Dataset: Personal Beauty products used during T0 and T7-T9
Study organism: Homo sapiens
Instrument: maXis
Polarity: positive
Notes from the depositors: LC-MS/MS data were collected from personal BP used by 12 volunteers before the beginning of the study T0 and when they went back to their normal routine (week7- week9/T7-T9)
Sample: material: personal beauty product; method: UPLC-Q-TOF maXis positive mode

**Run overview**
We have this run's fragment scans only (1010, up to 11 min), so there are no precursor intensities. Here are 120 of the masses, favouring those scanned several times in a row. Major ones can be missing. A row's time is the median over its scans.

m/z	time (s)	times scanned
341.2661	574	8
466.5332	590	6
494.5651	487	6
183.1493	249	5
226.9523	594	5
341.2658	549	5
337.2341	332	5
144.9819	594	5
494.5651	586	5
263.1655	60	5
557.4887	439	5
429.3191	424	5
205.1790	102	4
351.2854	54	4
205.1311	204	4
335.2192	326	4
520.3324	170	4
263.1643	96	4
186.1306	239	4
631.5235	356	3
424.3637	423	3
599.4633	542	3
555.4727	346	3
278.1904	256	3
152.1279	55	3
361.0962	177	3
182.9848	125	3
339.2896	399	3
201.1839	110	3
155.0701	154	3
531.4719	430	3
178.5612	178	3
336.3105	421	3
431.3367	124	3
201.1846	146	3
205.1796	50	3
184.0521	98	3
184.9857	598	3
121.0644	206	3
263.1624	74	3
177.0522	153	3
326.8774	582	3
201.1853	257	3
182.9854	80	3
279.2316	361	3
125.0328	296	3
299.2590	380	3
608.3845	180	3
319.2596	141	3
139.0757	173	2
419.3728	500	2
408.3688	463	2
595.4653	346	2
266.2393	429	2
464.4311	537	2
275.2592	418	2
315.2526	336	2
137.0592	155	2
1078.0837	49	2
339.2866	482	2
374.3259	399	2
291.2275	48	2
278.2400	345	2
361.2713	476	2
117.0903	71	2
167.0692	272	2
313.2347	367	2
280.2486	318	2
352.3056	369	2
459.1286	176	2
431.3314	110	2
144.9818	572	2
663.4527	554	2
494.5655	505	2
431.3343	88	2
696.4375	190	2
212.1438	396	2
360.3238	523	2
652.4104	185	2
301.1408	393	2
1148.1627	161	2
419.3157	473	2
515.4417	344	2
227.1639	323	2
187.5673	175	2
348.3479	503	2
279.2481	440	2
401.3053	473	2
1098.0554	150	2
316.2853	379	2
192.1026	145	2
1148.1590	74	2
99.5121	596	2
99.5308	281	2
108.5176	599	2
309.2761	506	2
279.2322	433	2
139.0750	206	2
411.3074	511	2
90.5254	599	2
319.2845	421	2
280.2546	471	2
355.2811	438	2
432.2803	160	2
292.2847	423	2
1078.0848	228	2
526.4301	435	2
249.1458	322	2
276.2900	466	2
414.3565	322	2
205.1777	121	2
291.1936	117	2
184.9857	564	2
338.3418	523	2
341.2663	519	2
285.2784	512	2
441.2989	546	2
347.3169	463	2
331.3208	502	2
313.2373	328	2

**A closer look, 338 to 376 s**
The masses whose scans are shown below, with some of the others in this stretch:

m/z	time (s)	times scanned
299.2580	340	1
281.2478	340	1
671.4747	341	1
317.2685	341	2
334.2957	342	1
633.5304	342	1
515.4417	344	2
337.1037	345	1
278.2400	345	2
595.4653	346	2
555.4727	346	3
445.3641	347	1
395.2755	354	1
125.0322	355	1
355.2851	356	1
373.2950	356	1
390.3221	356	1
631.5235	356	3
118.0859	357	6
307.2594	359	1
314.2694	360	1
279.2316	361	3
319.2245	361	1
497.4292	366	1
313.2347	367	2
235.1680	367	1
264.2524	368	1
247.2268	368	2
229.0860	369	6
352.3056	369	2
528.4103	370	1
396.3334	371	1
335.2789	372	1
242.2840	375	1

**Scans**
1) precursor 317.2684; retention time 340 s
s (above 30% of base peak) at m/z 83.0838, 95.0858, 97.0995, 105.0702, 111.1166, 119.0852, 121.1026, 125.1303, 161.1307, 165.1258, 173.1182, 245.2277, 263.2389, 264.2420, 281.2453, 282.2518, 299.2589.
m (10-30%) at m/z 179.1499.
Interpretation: Ion C18H37O4+, likely [M+H]+ of C18H36O4; structure open. Much of the strong signal is not assigned to this ion.

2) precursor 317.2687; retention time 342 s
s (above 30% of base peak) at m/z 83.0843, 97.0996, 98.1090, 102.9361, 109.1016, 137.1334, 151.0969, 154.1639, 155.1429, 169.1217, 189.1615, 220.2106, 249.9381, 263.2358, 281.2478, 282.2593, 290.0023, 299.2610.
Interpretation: The ion is C18H37O4+. Much of the strong signal is not assigned to this ion.

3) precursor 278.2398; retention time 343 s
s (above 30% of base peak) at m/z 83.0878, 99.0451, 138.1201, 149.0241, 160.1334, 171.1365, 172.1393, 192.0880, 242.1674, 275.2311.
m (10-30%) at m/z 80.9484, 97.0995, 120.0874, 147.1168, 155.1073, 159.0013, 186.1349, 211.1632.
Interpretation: Not annotated.

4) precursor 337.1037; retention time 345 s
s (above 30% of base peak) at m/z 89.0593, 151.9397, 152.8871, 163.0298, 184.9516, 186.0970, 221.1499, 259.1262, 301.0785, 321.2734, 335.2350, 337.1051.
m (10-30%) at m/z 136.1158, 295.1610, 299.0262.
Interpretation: Best ion formula, uncertain: C18H18NaO5+. Another ion of the same compound would help confirm this. Much of the strong signal is not assigned to this ion.

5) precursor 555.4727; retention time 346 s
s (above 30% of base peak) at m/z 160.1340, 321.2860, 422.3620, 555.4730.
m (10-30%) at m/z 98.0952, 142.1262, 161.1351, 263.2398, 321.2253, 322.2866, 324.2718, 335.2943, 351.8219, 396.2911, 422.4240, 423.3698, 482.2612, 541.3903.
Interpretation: Small ions: 160.1340 C8H18NO2+, 98.0952 C6H12N+.

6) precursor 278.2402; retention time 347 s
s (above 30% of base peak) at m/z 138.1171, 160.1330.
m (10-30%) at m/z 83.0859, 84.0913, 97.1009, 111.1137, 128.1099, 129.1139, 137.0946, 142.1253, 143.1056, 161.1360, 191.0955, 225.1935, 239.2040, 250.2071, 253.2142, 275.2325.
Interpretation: Losses from the precursor: C2H4 to 250.2071.

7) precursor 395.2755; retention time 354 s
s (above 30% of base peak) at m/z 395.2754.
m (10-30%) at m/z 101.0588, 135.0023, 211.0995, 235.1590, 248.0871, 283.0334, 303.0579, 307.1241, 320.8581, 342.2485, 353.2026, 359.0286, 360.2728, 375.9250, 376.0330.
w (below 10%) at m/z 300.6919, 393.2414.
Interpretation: Best ion formula, uncertain: C21H40NaO5+. Another ion of the same compound would help confirm this. Much of the strong signal is not assigned to this ion.

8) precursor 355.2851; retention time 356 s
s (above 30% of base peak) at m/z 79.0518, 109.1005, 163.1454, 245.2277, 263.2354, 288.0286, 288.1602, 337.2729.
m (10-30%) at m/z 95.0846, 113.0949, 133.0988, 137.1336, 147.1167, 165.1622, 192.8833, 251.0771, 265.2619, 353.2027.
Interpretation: Losses from the precursor: H2O to 337.2729. Tentative formulas, best first: C21H39O4+ 0.88. Top candidate: [M+H]+ of C21H38O4. Under C21H39O4+: fragments: 337.2729 C21H37O3+, 263.2354 C18H31O+, 245.2277 C18H29+, 165.1622 C12H21+, 147.1167 C11H15+, 137.1336 C10H17+, 113.0949 C7H13O+, 109.1005 C8H13+, 95.0846 C7H11+. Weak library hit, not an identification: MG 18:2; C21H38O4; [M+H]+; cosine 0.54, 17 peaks.

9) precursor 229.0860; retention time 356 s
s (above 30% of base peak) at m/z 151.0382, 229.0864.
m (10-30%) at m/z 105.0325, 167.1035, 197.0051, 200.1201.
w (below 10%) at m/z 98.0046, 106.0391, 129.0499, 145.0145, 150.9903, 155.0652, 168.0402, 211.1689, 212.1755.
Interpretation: Ion C14H13O3+, likely [M+H]+ of C14H12O3; structure open.

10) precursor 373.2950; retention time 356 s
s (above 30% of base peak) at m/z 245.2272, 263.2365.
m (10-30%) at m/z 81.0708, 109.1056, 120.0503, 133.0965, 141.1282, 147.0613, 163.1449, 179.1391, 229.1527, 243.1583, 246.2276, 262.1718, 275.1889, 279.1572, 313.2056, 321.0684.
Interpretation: Tentatively the lipid MG 18:1;O (C21H40O5, [M+H]+). Much of the strong signal is not assigned to this ion.

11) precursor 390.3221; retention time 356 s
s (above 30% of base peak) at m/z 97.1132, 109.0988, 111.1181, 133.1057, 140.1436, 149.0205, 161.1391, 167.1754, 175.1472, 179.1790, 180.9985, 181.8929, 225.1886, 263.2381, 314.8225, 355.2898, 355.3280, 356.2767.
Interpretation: Best ion formula, uncertain: C21H44NO5+. Another ion of the same compound would help confirm this. Much of the strong signal is not assigned to this ion.

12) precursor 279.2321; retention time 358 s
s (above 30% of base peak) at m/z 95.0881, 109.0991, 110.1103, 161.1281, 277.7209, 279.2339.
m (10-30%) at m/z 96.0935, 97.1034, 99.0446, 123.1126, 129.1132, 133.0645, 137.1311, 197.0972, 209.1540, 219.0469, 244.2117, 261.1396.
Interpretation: Best ion formula, uncertain: C18H31O2+. A better scan would help confirm this. Much of the strong signal is not assigned to this ion.

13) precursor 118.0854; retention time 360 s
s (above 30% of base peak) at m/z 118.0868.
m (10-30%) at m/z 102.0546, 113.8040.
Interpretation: Best ion formula, uncertain: C5H12NO2+. A better scan would help confirm this.

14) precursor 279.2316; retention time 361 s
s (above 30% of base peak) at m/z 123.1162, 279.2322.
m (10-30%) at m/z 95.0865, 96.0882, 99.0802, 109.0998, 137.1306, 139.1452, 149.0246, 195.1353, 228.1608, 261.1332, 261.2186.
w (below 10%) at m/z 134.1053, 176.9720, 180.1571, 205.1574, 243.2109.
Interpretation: The ion is C18H31O2+.

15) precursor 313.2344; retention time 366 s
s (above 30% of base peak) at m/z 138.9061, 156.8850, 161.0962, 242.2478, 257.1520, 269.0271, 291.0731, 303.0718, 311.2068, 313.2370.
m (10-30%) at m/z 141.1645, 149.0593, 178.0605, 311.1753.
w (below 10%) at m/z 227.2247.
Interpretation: Best ion formula, uncertain: C16H34NaO4+. Another ion of the same compound would help confirm this. Much of the strong signal is not assigned to this ion.

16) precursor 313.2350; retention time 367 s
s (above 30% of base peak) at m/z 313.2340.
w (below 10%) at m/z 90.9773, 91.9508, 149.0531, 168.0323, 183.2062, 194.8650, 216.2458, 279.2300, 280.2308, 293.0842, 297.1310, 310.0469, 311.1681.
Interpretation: Best ion formula, uncertain: C16H34NaO4+. Another ion of the same compound would help confirm this.

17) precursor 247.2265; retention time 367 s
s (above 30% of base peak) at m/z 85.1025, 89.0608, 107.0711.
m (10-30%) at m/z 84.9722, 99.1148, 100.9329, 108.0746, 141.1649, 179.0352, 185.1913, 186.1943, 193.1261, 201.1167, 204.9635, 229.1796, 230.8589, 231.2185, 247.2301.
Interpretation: Tentative formulas, best first: C14H31O3+ 0.67. Top candidate: [M+H]+ of C14H30O3. Under C14H31O3+: peaks explained: 185.1913 C12H25O+, 141.1649 C10H21+, 107.0711 C4H11O3+, 85.1025 C6H13+.

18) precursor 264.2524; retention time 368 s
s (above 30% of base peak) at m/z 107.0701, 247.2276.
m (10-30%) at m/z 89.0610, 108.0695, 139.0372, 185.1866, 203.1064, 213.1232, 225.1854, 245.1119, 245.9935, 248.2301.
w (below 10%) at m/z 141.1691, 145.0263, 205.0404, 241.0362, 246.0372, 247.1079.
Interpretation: Small ions: 107.0701 C4H11O3+.

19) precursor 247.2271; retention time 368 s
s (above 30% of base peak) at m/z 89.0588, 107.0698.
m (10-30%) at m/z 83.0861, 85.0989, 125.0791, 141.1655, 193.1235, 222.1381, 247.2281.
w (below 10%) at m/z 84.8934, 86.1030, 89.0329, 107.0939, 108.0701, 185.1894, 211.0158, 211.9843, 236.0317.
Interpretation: Small ions: 107.0698 C4H11O3+, 89.0588 C4H9O2+. Tentative formulas, best first: C14H31O3+ 0.27.

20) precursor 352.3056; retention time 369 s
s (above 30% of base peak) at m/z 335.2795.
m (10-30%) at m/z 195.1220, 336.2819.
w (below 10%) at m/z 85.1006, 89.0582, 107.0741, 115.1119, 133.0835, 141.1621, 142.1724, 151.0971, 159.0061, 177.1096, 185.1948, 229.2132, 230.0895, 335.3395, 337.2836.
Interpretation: Best ion formula, uncertain: C18H42NO5+.
Assigned peaks:
195.1220 C8H19O5+ (C10H23N lost)
335.2795 C18H39O5+ (NH3 lost)
Chance of each structure for C18H38O5 [M+NH4]+:
2-[2-[2-(2-decoxyethoxy)ethoxy]ethoxy]ethanol, CCCCCCCCCCOCCOCCOCCOCCO, p=0.45
not listed, p=0.55

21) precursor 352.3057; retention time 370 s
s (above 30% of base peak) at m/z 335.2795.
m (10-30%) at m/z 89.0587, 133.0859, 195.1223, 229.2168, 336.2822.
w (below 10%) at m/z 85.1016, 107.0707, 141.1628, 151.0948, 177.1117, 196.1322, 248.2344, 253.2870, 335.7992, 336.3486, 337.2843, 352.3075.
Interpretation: Ion C18H42NO5+, likely [M+NH4]+ of C18H38O5; structure open. Class: Organooxygen compounds.
Assigned peaks:
107.0707 C4H11O3+
141.1628 C10H21+
195.1223 C8H19O5+ (C10H23N lost)
335.2795 C18H39O5+ (NH3 lost)
352.3075 C18H42NO5+ (precursor)
Chance of each structure for C18H38O5 [M+NH4]+:
2-[2-[2-(2-decoxyethoxy)ethoxy]ethoxy]ethanol, CCCCCCCCCCOCCOCCOCCOCCO, p=0.49
2-[2-[2-[2-(2-methylnonoxy)ethoxy]ethoxy]ethoxy]ethanol, CCCCCCCC(C)COCCOCCOCCOCCO, p=0.06
2-[2-[2-[2-(8-methylnonoxy)ethoxy]ethoxy]ethoxy]ethanol, CC(C)CCCCCCCOCCOCCOCCOCCO, p=0.06
2-[2-[2-[2-(2-propylheptoxy)ethoxy]ethoxy]ethoxy]ethanol, CCCCCC(CCC)COCCOCCOCCOCCO, p=0.04
not listed, p=0.35

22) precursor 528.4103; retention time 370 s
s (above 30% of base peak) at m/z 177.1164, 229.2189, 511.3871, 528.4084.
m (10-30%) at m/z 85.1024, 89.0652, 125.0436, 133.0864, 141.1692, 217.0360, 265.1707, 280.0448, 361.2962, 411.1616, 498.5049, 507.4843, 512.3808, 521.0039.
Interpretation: Best ion formula, uncertain: C26H58NO9+. Much of the strong signal is not assigned to this ion.

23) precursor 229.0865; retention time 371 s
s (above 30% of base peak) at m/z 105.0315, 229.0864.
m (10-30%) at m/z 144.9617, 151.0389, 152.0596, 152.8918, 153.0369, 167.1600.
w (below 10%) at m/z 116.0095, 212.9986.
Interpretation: Best ion formula, uncertain: C14H13O3+.

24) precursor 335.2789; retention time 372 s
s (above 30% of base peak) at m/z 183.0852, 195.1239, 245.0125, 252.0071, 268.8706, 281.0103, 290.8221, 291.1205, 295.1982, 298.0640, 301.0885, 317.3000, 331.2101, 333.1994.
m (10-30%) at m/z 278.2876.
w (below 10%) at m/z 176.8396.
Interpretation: Appears at about the same time as scan 21, and together they fit one molecule, C18H38O5, as [M+NH4]+ there and [M+H]+ here. So this ion is probably C18H39O5+.

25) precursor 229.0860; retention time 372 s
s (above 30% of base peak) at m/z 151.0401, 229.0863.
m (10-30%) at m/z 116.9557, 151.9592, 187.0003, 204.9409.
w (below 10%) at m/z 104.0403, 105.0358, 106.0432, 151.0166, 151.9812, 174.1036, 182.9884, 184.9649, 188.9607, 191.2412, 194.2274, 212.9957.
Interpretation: Ion C14H13O3+, likely [M+H]+ of C14H12O3; structure open.

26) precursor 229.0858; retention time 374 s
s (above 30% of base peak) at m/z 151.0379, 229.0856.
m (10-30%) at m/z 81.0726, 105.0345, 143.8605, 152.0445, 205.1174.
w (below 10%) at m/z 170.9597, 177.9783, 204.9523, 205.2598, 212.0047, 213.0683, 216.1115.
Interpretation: Ion C14H13O3+, likely [M+H]+ of C14H12O3; structure open.

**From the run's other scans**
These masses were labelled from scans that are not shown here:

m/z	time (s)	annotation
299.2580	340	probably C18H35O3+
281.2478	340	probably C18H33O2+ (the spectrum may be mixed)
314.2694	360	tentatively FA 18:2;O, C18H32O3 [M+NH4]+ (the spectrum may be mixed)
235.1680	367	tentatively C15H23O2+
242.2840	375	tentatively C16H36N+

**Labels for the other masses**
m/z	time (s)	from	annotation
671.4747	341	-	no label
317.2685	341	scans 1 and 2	probably C18H36O4 [M+H]+ (the spectrum may be mixed)
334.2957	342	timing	probably [M+NH4]+ of the molecule that gives 317.2685 (C18H36O4)
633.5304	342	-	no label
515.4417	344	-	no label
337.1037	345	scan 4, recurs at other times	tentatively C18H18NaO5+ (the spectrum may be mixed) (perhaps background, or a peak's tail)
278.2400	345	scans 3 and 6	no label
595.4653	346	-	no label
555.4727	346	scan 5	no label
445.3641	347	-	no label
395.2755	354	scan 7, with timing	probably [M+Na]+ of the molecule that gives 373.2950 (tentatively MG 18:1;O)
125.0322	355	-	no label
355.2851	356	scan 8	no label
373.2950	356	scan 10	tentatively MG 18:1;O, C21H40O5 [M+H]+ (the spectrum may be mixed)
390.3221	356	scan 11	tentatively C21H44NO5+ (the spectrum may be mixed)
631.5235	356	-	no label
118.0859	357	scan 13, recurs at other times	tentatively C5H12NO2+ (perhaps background, or a peak's tail)
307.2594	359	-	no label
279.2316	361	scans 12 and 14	tentatively C18H31O2+ (the spectrum may be mixed)
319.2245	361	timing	probably [M+Na]+ of the molecule that gives 314.2694 (tentatively FA 18:2;O)
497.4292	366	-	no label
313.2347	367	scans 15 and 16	tentatively C16H34NaO4+ (the spectrum may be mixed)
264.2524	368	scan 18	no label
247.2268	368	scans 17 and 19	no label
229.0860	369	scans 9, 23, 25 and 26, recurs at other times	probably C14H12O3 [M+H]+ (perhaps background, or a peak's tail)
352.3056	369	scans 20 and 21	probably C18H38O5 [M+NH4]+
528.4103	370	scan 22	tentatively C26H58NO9+ (the spectrum may be mixed)
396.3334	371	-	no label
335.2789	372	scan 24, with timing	probably [M+H]+ of the molecule that gives 352.3056 (C18H38O5)

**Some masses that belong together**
- At 341 s, 2 masses probably come from one molecule, C18H36O4: 317.2685 [M+H]+ and 334.2957 [M+NH4]+.
- At 356 s, 2 masses probably come from one molecule, tentatively MG 18:1;O (C21H40O5): 373.2950 [M+H]+ and 395.2755 [M+Na]+.
- At 360 s, 2 masses probably come from one molecule, tentatively FA 18:2;O (C18H32O3): 314.2694 [M+NH4]+ and 319.2245 [M+Na]+.
- At 369 s, 2 masses probably come from one molecule, C18H38O5: 352.3056 [M+NH4]+ and 335.2789 [M+H]+.